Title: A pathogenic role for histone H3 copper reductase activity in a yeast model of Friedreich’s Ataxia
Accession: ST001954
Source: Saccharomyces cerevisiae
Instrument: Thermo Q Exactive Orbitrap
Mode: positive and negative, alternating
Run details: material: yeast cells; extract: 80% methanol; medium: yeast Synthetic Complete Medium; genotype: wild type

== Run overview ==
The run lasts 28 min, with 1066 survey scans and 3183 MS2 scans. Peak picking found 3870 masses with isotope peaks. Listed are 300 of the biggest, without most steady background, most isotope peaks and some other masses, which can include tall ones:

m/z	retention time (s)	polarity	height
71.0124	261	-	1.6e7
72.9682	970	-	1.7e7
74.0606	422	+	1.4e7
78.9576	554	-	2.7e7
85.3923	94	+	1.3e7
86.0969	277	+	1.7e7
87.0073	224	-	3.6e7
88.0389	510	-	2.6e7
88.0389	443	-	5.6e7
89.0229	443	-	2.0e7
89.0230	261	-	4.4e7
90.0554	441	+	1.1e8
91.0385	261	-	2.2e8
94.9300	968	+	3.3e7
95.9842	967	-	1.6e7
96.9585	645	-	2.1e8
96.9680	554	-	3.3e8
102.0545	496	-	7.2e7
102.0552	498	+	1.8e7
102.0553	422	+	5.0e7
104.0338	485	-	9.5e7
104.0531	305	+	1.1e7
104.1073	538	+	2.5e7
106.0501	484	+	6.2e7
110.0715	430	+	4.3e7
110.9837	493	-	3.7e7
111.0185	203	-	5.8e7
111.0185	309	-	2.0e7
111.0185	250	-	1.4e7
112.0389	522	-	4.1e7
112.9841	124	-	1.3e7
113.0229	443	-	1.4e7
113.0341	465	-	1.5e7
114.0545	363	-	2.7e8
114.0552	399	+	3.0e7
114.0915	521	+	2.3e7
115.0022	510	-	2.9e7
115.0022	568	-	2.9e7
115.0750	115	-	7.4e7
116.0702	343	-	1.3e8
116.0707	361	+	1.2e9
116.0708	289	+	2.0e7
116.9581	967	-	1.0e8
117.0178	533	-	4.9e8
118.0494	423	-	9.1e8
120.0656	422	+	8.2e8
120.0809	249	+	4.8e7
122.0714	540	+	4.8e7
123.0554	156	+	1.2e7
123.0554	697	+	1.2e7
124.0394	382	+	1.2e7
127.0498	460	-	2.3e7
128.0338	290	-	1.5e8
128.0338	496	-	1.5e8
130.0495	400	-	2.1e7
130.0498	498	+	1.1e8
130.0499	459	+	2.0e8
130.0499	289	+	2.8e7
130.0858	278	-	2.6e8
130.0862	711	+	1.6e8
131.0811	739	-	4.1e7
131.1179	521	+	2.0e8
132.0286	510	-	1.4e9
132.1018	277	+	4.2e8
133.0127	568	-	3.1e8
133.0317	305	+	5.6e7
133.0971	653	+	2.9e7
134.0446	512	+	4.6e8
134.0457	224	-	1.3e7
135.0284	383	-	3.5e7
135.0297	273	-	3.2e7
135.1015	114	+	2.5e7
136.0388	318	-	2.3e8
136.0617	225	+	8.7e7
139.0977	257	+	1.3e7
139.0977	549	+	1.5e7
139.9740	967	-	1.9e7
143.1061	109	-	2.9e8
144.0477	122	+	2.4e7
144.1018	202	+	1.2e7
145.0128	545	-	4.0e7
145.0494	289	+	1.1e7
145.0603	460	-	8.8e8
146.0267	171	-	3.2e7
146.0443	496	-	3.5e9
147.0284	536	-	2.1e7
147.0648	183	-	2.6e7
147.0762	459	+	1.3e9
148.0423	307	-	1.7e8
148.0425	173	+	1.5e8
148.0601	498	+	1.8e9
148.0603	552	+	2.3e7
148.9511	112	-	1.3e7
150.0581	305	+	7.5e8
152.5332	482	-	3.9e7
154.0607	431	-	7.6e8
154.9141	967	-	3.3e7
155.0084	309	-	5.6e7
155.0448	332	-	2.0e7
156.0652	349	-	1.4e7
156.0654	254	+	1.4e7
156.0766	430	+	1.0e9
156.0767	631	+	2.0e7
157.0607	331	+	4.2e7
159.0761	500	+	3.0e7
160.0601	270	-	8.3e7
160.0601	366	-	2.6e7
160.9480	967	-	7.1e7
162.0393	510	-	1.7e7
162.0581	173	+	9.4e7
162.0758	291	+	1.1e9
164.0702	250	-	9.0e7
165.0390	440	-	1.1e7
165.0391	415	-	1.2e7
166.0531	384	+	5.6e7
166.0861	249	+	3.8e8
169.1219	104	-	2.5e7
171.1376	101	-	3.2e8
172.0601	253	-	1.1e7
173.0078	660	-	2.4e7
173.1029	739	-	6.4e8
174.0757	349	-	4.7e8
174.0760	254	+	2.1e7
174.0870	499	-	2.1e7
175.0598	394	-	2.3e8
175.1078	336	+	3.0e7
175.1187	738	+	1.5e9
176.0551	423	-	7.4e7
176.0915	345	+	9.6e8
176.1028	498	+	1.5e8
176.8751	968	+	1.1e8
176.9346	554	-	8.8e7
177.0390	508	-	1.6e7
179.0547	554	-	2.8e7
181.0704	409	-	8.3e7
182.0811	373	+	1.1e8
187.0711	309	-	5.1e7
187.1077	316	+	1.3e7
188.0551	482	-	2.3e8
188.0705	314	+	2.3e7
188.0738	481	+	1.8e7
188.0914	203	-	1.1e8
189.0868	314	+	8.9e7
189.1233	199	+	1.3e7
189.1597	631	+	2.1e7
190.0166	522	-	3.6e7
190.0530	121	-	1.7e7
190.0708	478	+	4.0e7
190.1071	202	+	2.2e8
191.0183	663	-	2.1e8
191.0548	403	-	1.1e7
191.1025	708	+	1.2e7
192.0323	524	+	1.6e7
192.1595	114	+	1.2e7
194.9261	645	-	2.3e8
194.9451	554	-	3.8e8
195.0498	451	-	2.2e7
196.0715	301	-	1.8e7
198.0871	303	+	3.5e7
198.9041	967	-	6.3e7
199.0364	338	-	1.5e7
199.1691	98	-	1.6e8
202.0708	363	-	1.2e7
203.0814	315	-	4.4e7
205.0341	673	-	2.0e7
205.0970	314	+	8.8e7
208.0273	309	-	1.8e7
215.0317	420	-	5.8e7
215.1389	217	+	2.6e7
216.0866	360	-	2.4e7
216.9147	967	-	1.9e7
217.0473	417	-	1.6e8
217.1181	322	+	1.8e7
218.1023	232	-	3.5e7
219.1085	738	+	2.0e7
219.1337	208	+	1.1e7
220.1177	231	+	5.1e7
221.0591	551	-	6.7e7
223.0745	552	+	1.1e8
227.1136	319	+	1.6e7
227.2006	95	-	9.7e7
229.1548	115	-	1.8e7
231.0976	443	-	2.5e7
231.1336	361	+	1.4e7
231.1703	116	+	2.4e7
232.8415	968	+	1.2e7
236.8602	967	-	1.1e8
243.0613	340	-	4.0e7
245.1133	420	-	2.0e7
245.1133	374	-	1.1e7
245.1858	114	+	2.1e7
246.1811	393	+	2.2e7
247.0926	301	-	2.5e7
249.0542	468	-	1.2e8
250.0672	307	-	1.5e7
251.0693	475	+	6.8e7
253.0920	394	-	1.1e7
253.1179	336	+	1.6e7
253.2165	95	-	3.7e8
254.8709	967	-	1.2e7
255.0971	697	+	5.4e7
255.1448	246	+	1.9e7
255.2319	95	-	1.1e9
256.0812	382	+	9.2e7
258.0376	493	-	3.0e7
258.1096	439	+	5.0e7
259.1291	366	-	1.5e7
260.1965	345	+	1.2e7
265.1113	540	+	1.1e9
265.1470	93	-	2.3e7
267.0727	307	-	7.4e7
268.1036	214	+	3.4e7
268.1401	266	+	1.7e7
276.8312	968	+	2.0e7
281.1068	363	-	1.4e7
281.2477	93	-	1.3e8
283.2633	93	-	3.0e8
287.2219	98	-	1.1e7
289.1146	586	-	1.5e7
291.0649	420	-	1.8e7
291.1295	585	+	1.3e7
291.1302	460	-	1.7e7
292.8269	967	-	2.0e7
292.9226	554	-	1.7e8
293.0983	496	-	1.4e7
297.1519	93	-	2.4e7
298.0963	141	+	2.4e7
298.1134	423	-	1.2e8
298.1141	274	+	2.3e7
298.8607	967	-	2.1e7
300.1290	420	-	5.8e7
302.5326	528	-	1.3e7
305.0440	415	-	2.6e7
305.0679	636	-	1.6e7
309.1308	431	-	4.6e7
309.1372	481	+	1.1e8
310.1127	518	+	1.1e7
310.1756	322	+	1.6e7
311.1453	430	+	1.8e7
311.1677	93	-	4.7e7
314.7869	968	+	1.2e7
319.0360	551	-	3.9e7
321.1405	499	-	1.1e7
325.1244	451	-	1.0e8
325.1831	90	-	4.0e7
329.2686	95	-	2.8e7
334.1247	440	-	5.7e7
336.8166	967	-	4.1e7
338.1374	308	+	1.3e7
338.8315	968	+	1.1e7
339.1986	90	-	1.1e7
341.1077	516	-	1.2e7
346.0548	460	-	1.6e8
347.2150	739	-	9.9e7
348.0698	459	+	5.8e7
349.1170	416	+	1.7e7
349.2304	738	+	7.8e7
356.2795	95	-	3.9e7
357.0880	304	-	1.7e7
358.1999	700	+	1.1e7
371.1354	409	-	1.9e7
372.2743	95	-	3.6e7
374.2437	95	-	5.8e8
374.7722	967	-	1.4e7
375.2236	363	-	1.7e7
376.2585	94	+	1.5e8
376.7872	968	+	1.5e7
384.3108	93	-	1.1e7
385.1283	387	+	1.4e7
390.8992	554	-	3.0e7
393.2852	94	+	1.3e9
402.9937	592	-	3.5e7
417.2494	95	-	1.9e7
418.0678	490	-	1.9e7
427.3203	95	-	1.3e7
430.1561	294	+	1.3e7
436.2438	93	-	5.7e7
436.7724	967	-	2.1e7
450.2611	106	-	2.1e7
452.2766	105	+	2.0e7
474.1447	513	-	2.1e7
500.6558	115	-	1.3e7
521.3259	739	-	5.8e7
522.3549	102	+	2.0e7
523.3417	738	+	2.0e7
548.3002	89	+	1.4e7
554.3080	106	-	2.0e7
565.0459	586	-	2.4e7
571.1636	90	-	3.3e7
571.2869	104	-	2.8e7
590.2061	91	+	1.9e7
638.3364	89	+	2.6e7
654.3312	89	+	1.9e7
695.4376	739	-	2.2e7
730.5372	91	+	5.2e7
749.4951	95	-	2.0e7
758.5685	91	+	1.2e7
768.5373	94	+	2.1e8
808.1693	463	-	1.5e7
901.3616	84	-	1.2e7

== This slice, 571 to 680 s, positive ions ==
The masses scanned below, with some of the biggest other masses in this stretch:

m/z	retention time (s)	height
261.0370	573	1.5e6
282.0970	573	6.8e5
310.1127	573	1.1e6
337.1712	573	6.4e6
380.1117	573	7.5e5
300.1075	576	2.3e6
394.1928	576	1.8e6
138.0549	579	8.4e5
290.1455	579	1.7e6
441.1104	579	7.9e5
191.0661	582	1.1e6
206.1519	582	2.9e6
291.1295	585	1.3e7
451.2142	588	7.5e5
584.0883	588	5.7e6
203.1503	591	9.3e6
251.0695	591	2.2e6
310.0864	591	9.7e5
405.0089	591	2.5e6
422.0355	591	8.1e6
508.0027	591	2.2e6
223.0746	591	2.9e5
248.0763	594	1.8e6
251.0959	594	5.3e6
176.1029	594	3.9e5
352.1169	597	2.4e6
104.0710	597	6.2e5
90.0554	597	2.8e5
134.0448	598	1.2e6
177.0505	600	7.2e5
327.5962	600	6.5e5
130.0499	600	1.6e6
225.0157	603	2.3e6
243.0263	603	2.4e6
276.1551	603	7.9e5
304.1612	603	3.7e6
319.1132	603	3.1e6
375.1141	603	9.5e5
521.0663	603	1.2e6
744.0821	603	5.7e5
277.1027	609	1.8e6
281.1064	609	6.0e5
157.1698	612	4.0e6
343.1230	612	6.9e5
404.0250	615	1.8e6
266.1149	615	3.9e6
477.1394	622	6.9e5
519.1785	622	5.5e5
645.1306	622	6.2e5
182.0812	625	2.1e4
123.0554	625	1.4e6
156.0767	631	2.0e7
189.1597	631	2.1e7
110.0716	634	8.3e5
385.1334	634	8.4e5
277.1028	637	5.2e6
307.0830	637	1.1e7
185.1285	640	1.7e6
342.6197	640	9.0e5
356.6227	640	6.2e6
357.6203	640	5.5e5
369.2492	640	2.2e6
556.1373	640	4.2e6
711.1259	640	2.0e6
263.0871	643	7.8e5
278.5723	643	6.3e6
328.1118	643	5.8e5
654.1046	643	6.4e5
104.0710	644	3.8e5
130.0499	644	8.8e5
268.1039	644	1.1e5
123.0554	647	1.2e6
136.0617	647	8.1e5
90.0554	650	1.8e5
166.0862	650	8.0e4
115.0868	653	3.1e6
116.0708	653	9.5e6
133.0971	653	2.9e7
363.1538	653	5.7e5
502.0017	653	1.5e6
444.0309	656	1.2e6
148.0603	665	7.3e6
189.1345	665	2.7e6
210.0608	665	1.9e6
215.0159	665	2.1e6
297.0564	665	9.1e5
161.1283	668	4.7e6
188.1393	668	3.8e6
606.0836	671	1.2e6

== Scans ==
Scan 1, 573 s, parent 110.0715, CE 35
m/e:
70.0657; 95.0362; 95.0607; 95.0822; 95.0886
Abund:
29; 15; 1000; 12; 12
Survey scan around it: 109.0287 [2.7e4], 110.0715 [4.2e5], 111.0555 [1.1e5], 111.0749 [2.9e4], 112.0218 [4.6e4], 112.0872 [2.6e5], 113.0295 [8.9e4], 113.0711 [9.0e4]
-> Tentative composition C5H8N3+. Possibly formed in the source.

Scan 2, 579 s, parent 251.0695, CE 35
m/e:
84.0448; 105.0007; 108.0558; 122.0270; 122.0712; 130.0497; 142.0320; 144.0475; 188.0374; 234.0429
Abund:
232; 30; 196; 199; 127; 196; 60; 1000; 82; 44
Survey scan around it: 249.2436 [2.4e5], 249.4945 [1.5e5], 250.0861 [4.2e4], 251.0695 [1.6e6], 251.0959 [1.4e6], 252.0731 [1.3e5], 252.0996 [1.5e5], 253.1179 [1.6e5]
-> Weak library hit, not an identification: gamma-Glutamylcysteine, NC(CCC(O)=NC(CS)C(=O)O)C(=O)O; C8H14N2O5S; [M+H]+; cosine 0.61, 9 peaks. Tentative formulas, best first: C8H15N2O5S+ 0.80. If right, neutral C8H14N2O5S, [M+H]+. If C8H15N2O5S+: peaks explained: 234.0429 C8H12NO5S+, 188.0374 C7H10NO3S+, 144.0475 C6H10NOS+, 142.0320 C6H8NOS+, 130.0497 C5H8NO3+, 122.0270 C3H8NO2S+, 84.0448 C4H6NO+. Losses from the precursor: C5H7NO3 to 122.0270.

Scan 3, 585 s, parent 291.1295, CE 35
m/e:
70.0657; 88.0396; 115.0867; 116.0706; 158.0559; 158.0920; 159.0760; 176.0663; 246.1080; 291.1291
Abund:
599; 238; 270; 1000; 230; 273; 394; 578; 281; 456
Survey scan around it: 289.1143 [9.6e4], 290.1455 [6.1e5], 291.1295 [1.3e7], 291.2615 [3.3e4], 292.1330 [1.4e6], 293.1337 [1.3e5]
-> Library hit: Argininosuccinic acid; C10H18N4O6; [M+H]+; OC(=O)C(CC(=O)O)NC(=N)NCCCC(N)C(=O)O. Stereochemistry is not determined. (Organic acids and derivatives / Carboxylic acids and derivatives).
Fragment ions: 70.0657 C4H8N+; 88.0396 C3H6NO2+; 115.0867 C5H11N2O+; 116.0706 C5H10NO2+ from *CCCC(N)C(=O)O; 158.0559 C5H8N3O3+; 159.0760 C6H11N2O3+; 176.0663 C5H10N3O4+ from *NC(=N)NC(CC(=O)O)C(=O)O; 246.1080 C9H16N3O5+ (loss of CH3NO); 291.1291 C10H19N4O6+ precursor

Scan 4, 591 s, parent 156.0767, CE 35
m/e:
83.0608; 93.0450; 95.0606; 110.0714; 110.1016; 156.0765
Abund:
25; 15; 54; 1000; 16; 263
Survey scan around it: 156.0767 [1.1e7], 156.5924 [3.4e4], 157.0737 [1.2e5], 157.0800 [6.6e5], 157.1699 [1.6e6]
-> [M+H]+ of C6H9N3O2; probably histidine, NC(Cc1c[nH]cn1)C(=O)O or a near isomer. Class: Carboxylic acids and derivatives.
Candidates for C6H9N3O2 [M+H]+, with the chance of each: 45% histidine, NC(Cc1c[nH]cn1)C(=O)O; 55% none of these
Fragment ions: 95.0606 C5H7N2+ (loss of CH3NO2); 110.0714 C5H8N3+ (loss of CH2O2); 156.0765 C6H10N3O2+ precursor

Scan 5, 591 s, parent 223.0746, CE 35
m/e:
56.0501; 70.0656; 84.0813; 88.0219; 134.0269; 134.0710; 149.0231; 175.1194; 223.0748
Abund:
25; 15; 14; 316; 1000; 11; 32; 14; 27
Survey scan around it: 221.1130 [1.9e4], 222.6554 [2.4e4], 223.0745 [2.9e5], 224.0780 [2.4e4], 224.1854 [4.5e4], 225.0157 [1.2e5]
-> [M+H]+ of C7H14N2O4S, probably Cystathionine, NC(CCSCC(N)C(=O)O)C(=O)O.
Candidates for C7H14N2O4S [M+H]+, with the chance of each: 89% Cystathionine, NC(CCSCC(N)C(=O)O)C(=O)O; 11% none of these
Fragment ions: 88.0219 C3H6NS+; 134.0269 C4H8NO2S+ (loss of C3H7NO2); 223.0748 C7H15N2O4S+ precursor

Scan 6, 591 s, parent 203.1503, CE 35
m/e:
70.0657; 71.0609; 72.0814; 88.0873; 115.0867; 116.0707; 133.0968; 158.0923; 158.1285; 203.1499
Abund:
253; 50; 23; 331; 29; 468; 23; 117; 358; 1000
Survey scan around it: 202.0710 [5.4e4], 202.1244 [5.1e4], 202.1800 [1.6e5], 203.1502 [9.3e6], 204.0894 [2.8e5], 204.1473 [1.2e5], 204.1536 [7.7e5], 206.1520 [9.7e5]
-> Tentatively Symmetric dimethylarginine, CN=C(NC)NCCCC(N)C(=O)O (C8H18N4O2, [M+H]+).
Candidates for C8H18N4O2 [M+H]+, with the chance of each: 53% Symmetric dimethylarginine, CN=C(NC)NCCCC(N)C(=O)O; 12% N,N-dimethylarginine, [H]N=C(NCCCC(N)C(=O)O)N(C)C; 35% none of these
Fragment ions: 70.0657 C4H8N+; 71.0609 C3H7N2+; 72.0814 C4H10N+; 88.0873 C3H10N3+; 115.0867 C5H11N2O+ (loss of C3H8N2O); 116.0707 C5H10NO2+ (loss of C3H9N3); 133.0968 C5H13N2O2+ (loss of C3H6N2); 158.0923 C6H12N3O2+ (loss of C2H7N); 158.1285 C7H16N3O+ (loss of CH3NO); 203.1499 C8H19N4O2+ precursor

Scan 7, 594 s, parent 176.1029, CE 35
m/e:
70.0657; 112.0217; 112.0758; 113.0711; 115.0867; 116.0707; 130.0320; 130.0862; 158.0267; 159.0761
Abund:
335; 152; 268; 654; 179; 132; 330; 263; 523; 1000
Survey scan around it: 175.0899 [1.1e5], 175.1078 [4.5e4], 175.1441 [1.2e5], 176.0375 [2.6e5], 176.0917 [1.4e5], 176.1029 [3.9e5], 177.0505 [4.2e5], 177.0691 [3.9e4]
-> Tentatively Citrulline, NC(=O)NCCCC(N)C(=O)O (C6H13N3O3, [M+H]+). Class: Carboxylic acids and derivatives. The spectrum may be mixed.
Candidates for C6H13N3O3 [M+H]+, with the chance of each: 58% Citrulline, NC(=O)NCCCC(N)C(=O)O; 4% 2,6,6-triamino-5-oxohexanoic acid, NC(N)C(=O)CCC(N)C(=O)O; 38% none of these
Fragment ions: 70.0657 C4H8N+; 113.0711 C5H9N2O+ (loss of CH5NO2); 115.0867 C5H11N2O+ (loss of CH3NO2); 116.0707 C5H10NO2+ (loss of CH4N2O); 159.0761 C6H11N2O3+ (loss of NH3)

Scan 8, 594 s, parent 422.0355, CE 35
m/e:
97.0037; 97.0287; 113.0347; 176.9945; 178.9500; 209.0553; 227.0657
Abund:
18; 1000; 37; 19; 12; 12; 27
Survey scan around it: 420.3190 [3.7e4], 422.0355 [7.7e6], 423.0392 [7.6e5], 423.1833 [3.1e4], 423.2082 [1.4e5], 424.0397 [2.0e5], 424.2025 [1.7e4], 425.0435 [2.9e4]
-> [M+NH4]+ of C9H14N2O12P2, probably Uridine 5'-diphosphate, O=c1ccn(C2OC(COP(=O)(O)OP(=O)(O)O)C(O)C2O)c(=O)[nH]1. Class: Pyrimidine nucleotides.
Candidates for C9H14N2O12P2 [M+NH4]+, with the chance of each: 88% Uridine 5'-diphosphate, O=c1ccn(C2OC(COP(=O)(O)OP(=O)(O)O)C(O)C2O)c(=O)[nH]1; 12% none of these
Fragment ions: 97.0287 C5H5O2+

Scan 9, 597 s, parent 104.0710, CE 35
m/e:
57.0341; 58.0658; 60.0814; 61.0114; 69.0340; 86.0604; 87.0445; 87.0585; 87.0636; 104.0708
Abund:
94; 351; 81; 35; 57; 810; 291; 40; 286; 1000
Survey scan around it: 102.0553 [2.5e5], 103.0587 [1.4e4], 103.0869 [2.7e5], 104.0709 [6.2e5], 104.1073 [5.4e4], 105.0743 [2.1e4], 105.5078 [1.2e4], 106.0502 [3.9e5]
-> [M+H]+ of C4H9NO2; a weak lead is 3-aminoisobutanoic acid, CC(CN)C(=O)O or something close to it.
Candidates for C4H9NO2 [M+H]+, with the chance of each: 38% 3-aminoisobutanoic acid, CC(CN)C(=O)O; 62% none of these
Fragment ions: 57.0341 C3H5O+ (loss of CH5NO); 58.0658 C3H8N+ (loss of CH2O2); 60.0814 C3H10N+ (loss of CO2); 69.0340 C4H5O+ (loss of H2O + NH3); 86.0604 C4H8NO+ (loss of H2O); 87.0445 C4H7O2+ (loss of NH3); 104.0708 C4H10NO2+ precursor

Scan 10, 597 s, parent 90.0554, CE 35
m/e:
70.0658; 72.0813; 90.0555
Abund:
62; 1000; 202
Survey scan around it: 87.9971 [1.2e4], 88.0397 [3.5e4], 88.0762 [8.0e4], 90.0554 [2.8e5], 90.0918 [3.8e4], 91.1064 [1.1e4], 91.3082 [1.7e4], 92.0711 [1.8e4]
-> Ion formula C3H8NO2+; adduct and structure open. Some main peaks are unassigned, so the spectrum may be mixed.

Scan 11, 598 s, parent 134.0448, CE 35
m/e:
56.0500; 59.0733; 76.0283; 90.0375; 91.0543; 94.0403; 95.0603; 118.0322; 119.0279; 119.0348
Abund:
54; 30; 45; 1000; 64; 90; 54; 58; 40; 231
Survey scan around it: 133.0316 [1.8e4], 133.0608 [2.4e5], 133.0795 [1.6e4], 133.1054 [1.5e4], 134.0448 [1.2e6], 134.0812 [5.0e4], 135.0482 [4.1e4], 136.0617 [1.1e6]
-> Tentative composition C4H8NO4+. Some main peaks are unassigned, so the spectrum may be mixed.

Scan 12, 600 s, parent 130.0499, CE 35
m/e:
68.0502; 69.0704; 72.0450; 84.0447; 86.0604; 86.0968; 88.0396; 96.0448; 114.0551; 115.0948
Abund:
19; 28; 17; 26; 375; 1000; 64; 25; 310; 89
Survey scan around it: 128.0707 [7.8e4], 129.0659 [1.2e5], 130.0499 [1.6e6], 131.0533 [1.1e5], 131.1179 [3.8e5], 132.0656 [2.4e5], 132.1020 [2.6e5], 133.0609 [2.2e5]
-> Tentative composition C5H8NO3+. Some main peaks are unassigned, so the spectrum may be mixed.

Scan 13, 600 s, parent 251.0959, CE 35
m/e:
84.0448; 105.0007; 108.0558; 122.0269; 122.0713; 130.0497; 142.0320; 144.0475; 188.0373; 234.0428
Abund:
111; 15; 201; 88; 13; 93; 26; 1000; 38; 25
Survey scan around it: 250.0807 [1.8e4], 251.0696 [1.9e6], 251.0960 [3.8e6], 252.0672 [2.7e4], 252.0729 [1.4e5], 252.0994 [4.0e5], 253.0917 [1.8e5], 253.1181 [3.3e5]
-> Tentative composition C11H15N4OS+.
Candidates for C11H15N4OS [M]+, with the chance of each: 29% Cc1c(CCO)sc[n+]1Cc1cncnc1N; 71% none of these
Fragment ions: 84.0448 C4H6NO+; 108.0558 C5H6N3+; 144.0475 C6H10NOS+

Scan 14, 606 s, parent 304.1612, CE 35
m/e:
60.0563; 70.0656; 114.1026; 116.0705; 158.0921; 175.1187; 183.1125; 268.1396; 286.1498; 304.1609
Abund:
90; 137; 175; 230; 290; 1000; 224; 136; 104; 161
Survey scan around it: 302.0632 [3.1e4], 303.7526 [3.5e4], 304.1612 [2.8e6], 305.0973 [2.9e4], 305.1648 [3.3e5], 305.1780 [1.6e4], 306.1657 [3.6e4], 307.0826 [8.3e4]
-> C11H22N5O5+; most likely C11H21N5O5 as [M+H]+. No structure assigned. Class: Carboxylic acids and derivatives.
Candidates for C11H21N5O5 [M+H]+, with the chance of each: 45% gamma-Glutamylarginine, N=C(N)NCCCC(NC(=O)CCC(N)C(=O)O)C(=O)O; 55% none of these
Fragment ions: 70.0656 C4H8N+; 114.1026 C5H12N3+; 116.0705 C5H10NO2+; 158.0921 C6H12N3O2+; 175.1187 C6H15N4O2+; 183.1125 C9H15N2O2+; 268.1396 C11H18N5O3+ (loss of 2 H2O); 286.1498 C11H20N5O4+ (loss of H2O); 304.1609 C11H22N5O5+ precursor

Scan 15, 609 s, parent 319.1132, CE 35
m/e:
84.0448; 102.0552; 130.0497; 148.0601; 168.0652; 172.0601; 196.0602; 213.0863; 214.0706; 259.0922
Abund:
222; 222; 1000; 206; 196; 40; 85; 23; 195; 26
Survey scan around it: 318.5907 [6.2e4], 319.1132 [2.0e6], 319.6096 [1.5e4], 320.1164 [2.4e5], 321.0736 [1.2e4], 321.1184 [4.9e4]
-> C12H19N2O8+; most likely C12H18N2O8 as [M+H]+. No structure assigned.
Candidates for C12H18N2O8 [M+H]+, with the chance of each: 19% CC(=O)NC(CCC(=O)NC(CCC(=O)O)C(=O)O)C(=O)O (in silico); 4% CC(=O)NC(CCC(=O)O)C(=O)NC(CCC(=O)O)C(=O)O; 77% none of these
Fragment ions: 84.0448 C4H6NO+; 102.0552 C4H8NO2+; 130.0497 C5H8NO3+; 148.0601 C5H10NO4+; 168.0652 C8H10NO3+; 196.0602 C9H10NO4+; 214.0706 C9H12NO5+

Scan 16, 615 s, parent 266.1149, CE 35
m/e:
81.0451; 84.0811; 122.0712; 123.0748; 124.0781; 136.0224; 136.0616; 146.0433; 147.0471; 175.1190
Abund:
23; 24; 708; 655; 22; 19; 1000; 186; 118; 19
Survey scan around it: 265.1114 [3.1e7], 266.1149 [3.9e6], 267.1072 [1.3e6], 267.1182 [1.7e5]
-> Tentative composition C12H17N4OS+. The selected precursor is its M+1 isotope peak.

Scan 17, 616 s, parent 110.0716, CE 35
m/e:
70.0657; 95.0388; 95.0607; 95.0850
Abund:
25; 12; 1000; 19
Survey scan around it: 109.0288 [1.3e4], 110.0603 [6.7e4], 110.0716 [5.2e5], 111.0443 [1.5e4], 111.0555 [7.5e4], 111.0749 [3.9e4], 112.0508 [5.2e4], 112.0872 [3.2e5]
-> Ion formula C5H8N3+; adduct and structure open. A better scan would help confirm this.

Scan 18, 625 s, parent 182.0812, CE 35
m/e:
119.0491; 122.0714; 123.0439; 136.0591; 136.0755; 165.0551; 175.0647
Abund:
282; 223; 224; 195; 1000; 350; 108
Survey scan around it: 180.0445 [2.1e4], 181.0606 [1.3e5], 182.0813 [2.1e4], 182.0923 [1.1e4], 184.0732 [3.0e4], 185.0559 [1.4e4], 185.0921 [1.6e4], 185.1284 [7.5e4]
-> C9H12NO3+; most likely C9H11NO3 as [M+H]+. No structure assigned. Class: Carboxylic acids and derivatives.
Candidates for C9H11NO3 [M+H]+, with the chance of each: 13% Tyrosine, NC(Cc1ccc(O)cc1)C(=O)O; 13% o-Tyrosine, NC(Cc1ccccc1O)C(=O)O; 74% none of these
Fragment ions: 119.0491 C8H7O+ (loss of CH5NO2); 122.0714 C8H10O+•; 123.0439 C7H7O2+ (loss of C2H5NO); 136.0755 C8H10NO+ (loss of CH2O2); 165.0551 C9H9O3+ (loss of NH3)

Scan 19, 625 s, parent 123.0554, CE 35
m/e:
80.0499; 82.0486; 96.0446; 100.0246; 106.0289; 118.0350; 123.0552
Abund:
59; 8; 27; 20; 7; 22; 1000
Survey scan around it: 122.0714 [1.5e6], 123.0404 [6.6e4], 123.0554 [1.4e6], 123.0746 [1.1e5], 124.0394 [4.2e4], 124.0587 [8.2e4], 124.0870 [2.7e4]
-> [M+H]+ of C6H6N2O; a weak lead is Nicotinamide, NC(=O)c1cccnc1 or something close to it. Class: Pyridines and derivatives.
Candidates for C6H6N2O [M+H]+, with the chance of each: 45% Nicotinamide, NC(=O)c1cccnc1; 4% Isonicotinamide, NC(=O)c1ccncc1; 51% none of these
Fragment ions: 80.0499 C5H6N+ (loss of HNCO); 96.0446 C5H6NO+ (loss of HCN); 106.0289 C6H4NO+ (loss of NH3); 123.0552 C6H7N2O+ precursor

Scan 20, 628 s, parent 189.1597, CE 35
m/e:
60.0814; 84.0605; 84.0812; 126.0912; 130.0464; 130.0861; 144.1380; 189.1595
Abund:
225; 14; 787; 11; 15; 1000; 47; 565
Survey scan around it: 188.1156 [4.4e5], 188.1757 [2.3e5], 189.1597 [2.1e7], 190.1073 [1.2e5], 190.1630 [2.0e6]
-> Ion formula C9H21N2O2+; adduct and structure open. Class: Carboxylic acids and derivatives.
Fragment ions: 60.0814 C3H10N+; 84.0812 C5H10N+; 130.0861 C6H12NO2+ (loss of C3H9N); 144.1380 C8H18NO+ (loss of CH3NO); 189.1595 C9H21N2O2+ precursor

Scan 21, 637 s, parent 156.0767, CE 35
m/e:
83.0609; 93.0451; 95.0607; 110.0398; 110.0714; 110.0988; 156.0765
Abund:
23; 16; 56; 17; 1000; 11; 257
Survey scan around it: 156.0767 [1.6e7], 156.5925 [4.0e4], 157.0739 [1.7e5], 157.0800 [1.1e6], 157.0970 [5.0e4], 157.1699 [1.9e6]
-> [M+H]+ of C6H9N3O2; probably histidine, NC(Cc1c[nH]cn1)C(=O)O or a near isomer. Class: Carboxylic acids and derivatives.
Candidates for C6H9N3O2 [M+H]+, with the chance of each: 45% histidine, NC(Cc1c[nH]cn1)C(=O)O; 55% none of these
Fragment ions: 95.0607 C5H7N2+ (loss of CH3NO2); 110.0714 C5H8N3+ (loss of CH2O2); 156.0765 C6H10N3O2+ precursor

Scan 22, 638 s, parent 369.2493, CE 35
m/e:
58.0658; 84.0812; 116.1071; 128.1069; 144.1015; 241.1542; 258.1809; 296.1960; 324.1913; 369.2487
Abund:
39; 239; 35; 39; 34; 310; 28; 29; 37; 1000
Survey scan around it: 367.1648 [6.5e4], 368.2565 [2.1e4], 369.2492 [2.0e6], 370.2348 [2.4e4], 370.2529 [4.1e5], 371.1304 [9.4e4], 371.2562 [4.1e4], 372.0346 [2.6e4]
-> Tentative composition C18H33N4O4+.
Fragment ions: 58.0658 C3H8N+; 84.0812 C5H10N+; 116.1071 C6H14NO+; 128.1069 C7H14NO+; 144.1015 C7H14NO2+; 241.1542 C12H21N2O3+; 258.1809 C12H24N3O3+; 296.1960 C15H26N3O3+ (loss of C3H7NO); 324.1913 C16H26N3O4+ (loss of C2H7N); 369.2487 C18H33N4O4+ precursor

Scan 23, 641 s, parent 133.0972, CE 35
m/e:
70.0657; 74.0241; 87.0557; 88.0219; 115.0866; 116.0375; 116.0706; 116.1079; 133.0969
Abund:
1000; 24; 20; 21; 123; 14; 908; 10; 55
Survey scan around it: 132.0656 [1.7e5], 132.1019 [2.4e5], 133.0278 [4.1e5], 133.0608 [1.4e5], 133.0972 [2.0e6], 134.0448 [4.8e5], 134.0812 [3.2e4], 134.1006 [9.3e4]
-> C5H13N2O2+; most likely C5H12N2O2 as [M+H]+. No structure assigned. Class: Carboxylic acids and derivatives.
Candidates for C5H12N2O2 [M+H]+, with the chance of each: 45% Ornithine, NCCCC(N)C(=O)O; 55% none of these
Fragment ions: 70.0657 C4H8N+ (loss of CH5NO2); 115.0866 C5H11N2O+ (loss of H2O); 116.0706 C5H10NO2+ (loss of NH3); 133.0969 C5H13N2O2+ precursor

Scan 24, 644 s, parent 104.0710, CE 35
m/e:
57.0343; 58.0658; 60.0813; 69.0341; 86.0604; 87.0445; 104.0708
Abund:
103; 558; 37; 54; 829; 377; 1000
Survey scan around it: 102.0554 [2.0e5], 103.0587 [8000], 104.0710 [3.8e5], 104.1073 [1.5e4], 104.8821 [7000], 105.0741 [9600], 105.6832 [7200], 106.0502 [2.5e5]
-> [M+H]+ of C4H9NO2; a weak lead is 3-aminoisobutanoic acid, CC(CN)C(=O)O or something close to it.
Candidates for C4H9NO2 [M+H]+, with the chance of each: 39% 3-aminoisobutanoic acid, CC(CN)C(=O)O; 61% none of these
Fragment ions: 57.0343 C3H5O+ (loss of CH5NO); 58.0658 C3H8N+ (loss of CH2O2); 60.0813 C3H10N+ (loss of CO2); 69.0341 C4H5O+ (loss of H2O + NH3); 86.0604 C4H8NO+ (loss of H2O); 87.0445 C4H7O2+ (loss of NH3); 104.0708 C4H10NO2+ precursor

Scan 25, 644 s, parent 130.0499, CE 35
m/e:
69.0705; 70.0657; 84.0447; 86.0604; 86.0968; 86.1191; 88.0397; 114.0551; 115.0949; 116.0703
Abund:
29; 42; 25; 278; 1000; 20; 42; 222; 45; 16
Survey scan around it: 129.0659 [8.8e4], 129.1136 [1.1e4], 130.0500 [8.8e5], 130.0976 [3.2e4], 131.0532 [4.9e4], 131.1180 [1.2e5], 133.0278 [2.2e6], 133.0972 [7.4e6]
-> Tentative composition C5H8NO3+. Some main peaks are unassigned, so the spectrum may be mixed.

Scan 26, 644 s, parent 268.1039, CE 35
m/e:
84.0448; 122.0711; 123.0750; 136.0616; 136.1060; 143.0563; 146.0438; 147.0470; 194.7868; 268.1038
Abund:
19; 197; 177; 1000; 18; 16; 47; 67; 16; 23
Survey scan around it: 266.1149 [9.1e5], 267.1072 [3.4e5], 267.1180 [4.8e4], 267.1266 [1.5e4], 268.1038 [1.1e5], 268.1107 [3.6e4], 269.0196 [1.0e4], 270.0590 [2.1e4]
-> [M+H]+ of C10H13N5O4; a weak lead is Adenosine, Nc1ncnc2c1ncn2C1OC(CO)C(O)C1O or something close to it.
Candidates for C10H13N5O4 [M+H]+, with the chance of each: 19% Adenosine, Nc1ncnc2c1ncn2C1OC(CO)C(O)C1O; 81% none of these
Fragment ions: 122.0711 C6H8N3+; 136.0616 C5H6N5+; 146.0438 C5H8NO4+; 268.1038 C10H14N5O4+ precursor

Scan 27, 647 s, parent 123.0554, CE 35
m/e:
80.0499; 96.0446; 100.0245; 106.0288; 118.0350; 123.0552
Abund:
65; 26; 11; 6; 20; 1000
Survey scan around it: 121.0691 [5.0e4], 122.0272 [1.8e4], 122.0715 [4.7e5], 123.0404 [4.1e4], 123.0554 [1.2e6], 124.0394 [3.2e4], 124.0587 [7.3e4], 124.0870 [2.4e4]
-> [M+H]+ of C6H6N2O; a weak lead is Nicotinamide, NC(=O)c1cccnc1 or something close to it. Class: Pyridines and derivatives.
Candidates for C6H6N2O [M+H]+, with the chance of each: 45% Nicotinamide, NC(=O)c1cccnc1; 4% Isonicotinamide, NC(=O)c1ccncc1; 51% none of these
Fragment ions: 80.0499 C5H6N+ (loss of HNCO); 96.0446 C5H6NO+ (loss of HCN); 106.0288 C6H4NO+ (loss of NH3); 123.0552 C6H7N2O+ precursor

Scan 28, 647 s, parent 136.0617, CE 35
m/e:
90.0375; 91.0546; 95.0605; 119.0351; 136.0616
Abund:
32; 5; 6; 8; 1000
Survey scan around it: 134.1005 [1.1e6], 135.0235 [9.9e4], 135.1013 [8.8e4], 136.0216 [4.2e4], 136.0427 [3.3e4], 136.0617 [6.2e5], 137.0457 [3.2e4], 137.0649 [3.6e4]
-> Tentative composition C5H6N5+. Possibly formed in the source.

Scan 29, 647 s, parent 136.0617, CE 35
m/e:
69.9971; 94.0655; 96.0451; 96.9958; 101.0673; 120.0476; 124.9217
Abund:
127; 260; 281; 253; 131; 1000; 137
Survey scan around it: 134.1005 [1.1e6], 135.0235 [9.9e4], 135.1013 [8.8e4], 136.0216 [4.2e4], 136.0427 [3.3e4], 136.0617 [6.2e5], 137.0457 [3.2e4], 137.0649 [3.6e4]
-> Tentative composition C5H6N5+. A better scan would help confirm this. Some main peaks are unassigned, so the spectrum may be mixed.

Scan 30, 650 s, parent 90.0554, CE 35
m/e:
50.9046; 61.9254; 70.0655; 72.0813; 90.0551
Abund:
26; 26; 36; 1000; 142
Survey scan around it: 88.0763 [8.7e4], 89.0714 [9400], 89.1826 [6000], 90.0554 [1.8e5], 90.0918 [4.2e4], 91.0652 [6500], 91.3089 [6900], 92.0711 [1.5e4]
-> Tentative composition C3H8NO2+. A better scan would help confirm this. Some main peaks are unassigned, so the spectrum may be mixed.

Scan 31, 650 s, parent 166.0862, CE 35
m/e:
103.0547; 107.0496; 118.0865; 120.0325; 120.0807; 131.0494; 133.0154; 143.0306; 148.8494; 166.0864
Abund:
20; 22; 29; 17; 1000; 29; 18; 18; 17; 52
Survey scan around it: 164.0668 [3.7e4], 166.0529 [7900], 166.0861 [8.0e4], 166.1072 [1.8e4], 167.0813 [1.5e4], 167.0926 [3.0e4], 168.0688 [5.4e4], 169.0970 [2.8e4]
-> C9H12NO2+; most likely C9H11NO2 as [M+H]+. No structure assigned.
Candidates for C9H11NO2 [M+H]+, with the chance of each: 37% Phenylalanine, NC(Cc1ccccc1)C(=O)O; 63% none of these
Fragment ions: 120.0807 C8H10N+ (loss of CH2O2); 166.0864 C9H12NO2+ precursor

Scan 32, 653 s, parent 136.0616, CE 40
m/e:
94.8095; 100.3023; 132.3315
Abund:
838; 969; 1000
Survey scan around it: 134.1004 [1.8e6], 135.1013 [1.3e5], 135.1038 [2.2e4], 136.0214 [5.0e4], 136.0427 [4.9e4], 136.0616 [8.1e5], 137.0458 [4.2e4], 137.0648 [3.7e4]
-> Tentative composition C5H6N5+. A better scan would help confirm this. Some main peaks are unassigned, so the spectrum may be mixed.

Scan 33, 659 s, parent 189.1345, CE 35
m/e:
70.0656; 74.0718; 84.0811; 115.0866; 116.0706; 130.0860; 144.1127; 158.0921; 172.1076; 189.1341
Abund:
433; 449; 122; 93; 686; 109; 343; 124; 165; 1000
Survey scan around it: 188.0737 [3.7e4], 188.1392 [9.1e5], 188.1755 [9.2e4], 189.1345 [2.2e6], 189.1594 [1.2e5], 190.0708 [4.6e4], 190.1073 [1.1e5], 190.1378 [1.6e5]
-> Neutral formula C7H16N4O2 ([M+H]+); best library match Targinine, SMILES O=C(O)C(N)CCCNC(=N)NC. (Organic acids and derivatives > Carboxylic acids and derivatives).
Fragment ions: 70.0656 C4H8N+; 115.0866 C5H11N2O+ (loss of C2H6N2O); 116.0706 C5H10NO2+ from *CCCC(N)C(=O)O; 144.1127 C6H14N3O+ (loss of CH3NO); 158.0921 C6H12N3O2+ (loss of CH5N); 172.1076 C7H14N3O2+ (loss of NH3); 189.1341 C7H17N4O2+ precursor

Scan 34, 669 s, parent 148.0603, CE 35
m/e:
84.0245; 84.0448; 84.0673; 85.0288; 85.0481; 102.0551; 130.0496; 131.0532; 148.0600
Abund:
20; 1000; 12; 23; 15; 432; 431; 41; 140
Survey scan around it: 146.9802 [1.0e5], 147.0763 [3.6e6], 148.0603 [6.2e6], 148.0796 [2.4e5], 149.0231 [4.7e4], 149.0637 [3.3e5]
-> [M+H]+ of glutamic acid (C5H9NO4); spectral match. NC(CCC(=O)O)C(=O)O Regioisomers cannot be ruled out by MS2. Compound class: Organic acids and derivatives > Carboxylic acids and derivatives.
Fragment ions: 84.0448 C4H6NO+ (loss of CH2O2 + H2O); 85.0288 C4H5O2+ (loss of CH5NO2); 102.0551 C4H8NO2+ (loss of CH2O2); 130.0496 C5H8NO3+ (loss of H2O); 148.0600 C5H10NO4+ precursor

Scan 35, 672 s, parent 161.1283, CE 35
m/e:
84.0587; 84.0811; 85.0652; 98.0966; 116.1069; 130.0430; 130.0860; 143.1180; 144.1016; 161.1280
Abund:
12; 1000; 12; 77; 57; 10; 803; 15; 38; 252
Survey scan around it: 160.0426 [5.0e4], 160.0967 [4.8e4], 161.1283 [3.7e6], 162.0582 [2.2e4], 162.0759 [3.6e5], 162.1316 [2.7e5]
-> Neutral formula C7H16N2O2 ([M+H]+); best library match N-Methyllysine, SMILES CNCCCCC(N)C(=O)O.
Fragment ions: 84.0811 C5H10N+ (loss of C2H7NO2); 85.0652 C5H9O+ (loss of C2H8N2O); 98.0966 C6H12N+ (loss of CH5NO2); 116.1069 C6H14NO+ (loss of CH3NO); 130.0860 C6H12NO2+ (loss of CH5N); 143.1180 C7H15N2O+ (loss of H2O); 144.1016 C7H14NO2+ (loss of NH3); 161.1280 C7H17N2O2+ precursor

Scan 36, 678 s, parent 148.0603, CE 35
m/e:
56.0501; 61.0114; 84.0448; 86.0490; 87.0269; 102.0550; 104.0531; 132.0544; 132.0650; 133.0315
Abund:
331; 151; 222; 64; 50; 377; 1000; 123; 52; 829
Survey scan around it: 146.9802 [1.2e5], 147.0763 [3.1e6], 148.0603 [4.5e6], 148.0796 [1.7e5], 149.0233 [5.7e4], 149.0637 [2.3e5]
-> C5H10NO4+; most likely C5H9NO4 as [M+H]+. No structure assigned. Some main peaks are unassigned, so the spectrum may be mixed.

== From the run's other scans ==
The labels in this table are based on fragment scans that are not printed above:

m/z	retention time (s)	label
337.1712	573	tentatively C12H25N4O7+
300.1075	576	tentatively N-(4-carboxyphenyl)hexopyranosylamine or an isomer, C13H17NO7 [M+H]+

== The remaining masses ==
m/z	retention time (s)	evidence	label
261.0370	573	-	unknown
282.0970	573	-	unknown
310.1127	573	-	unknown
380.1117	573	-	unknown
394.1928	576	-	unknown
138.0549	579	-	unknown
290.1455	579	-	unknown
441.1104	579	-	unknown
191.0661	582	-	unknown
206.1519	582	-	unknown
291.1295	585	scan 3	putatively Argininosuccinic acid, C10H18N4O6 [M+H]+
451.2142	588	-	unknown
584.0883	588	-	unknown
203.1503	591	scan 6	tentatively Symmetric dimethylarginine, C8H18N4O2 [M+H]+
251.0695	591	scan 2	unknown
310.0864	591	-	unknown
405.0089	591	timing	probably [M+H]+ of the molecule that gives 422.0355 (likely Uridine 5'-diphosphate)
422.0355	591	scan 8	likely Uridine 5'-diphosphate, C9H14N2O12P2 [M+NH4]+
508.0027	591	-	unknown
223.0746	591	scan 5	likely Cystathionine, C7H14N2O4S [M+H]+
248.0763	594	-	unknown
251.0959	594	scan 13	tentatively C11H15N4OS+
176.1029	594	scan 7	tentatively Citrulline, C6H13N3O3 [M+H]+ (the spectrum may be mixed)
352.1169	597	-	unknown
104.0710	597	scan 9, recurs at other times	tentatively 3-aminoisobutanoic acid or an isomer, C4H9NO2 [M+H]+ (perhaps background, or a peak's tail)
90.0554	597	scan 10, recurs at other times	probably C3H8NO2+ (the spectrum may be mixed) (perhaps background, or a peak's tail)
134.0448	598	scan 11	tentatively C4H8NO4+ (the spectrum may be mixed)
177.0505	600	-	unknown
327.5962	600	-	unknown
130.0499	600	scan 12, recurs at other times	tentatively C5H8NO3+ (the spectrum may be mixed) (perhaps background, or a peak's tail)
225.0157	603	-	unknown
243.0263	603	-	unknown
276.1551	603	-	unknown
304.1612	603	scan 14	probably C11H21N5O5 [M+H]+
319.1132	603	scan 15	probably C12H18N2O8 [M+H]+
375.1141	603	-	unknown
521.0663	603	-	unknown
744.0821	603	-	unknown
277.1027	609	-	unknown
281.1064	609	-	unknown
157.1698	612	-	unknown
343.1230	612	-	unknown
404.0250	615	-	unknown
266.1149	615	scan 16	perhaps an isotope peak of C12H17N4OS+
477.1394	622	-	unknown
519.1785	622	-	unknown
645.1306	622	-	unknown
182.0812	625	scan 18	probably C9H11NO3 [M+H]+
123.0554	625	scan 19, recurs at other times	tentatively Nicotinamide or an isomer, C6H6N2O [M+H]+ (perhaps background, or a peak's tail)
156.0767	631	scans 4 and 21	likely histidine or an isomer, C6H9N3O2 [M+H]+
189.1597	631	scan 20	C9H21N2O2+
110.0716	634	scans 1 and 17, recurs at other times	tentatively C5H8N3+ (perhaps background, or a peak's tail)
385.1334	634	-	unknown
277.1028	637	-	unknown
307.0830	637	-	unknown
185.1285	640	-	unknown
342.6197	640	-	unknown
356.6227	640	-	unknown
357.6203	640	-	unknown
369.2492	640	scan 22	tentatively C18H33N4O4+
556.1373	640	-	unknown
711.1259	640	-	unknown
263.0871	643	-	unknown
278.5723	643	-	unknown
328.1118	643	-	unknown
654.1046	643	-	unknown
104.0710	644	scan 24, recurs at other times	tentatively 3-aminoisobutanoic acid or an isomer, C4H9NO2 [M+H]+ (perhaps background, or a peak's tail)
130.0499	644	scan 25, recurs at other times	tentatively C5H8NO3+ (the spectrum may be mixed) (perhaps background, or a peak's tail)
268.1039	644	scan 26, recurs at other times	tentatively Adenosine or an isomer, C10H13N5O4 [M+H]+ (perhaps background, or a peak's tail)
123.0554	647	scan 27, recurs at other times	tentatively Nicotinamide or an isomer, C6H6N2O [M+H]+ (perhaps background, or a peak's tail)
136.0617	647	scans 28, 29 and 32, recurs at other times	tentatively C5H6N5+ (perhaps background, or a peak's tail)
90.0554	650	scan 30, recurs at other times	tentatively C3H8NO2+ (the spectrum may be mixed) (perhaps background, or a peak's tail)
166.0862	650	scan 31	probably C9H11NO2 [M+H]+
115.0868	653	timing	probably [M+H-H2O]+ of the molecule that gives 133.0971 (C5H12N2O2)
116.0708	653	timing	probably [M+H-NH3]+ of the molecule that gives 133.0971 (C5H12N2O2)
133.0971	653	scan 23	probably C5H12N2O2 [M+H]+
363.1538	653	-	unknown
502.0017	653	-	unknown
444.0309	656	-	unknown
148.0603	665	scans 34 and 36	putatively glutamic acid, C5H9NO4 [M+H]+
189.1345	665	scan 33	putatively Targinine, C7H16N4O2 [M+H]+
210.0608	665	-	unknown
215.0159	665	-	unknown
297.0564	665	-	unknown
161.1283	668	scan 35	putatively N-Methyllysine, C7H16N2O2 [M+H]+
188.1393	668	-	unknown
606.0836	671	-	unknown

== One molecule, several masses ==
- At 591 s, 2 masses probably come from one molecule, likely Uridine 5'-diphosphate (C9H14N2O12P2): 422.0355 [M+NH4]+ and 405.0089 [M+H]+.
- At 653 s, 3 masses probably come from one molecule, C5H12N2O2: 133.0971 [M+H]+, 115.0868 [M+H-H2O]+ and 116.0708 [M+H-NH3]+.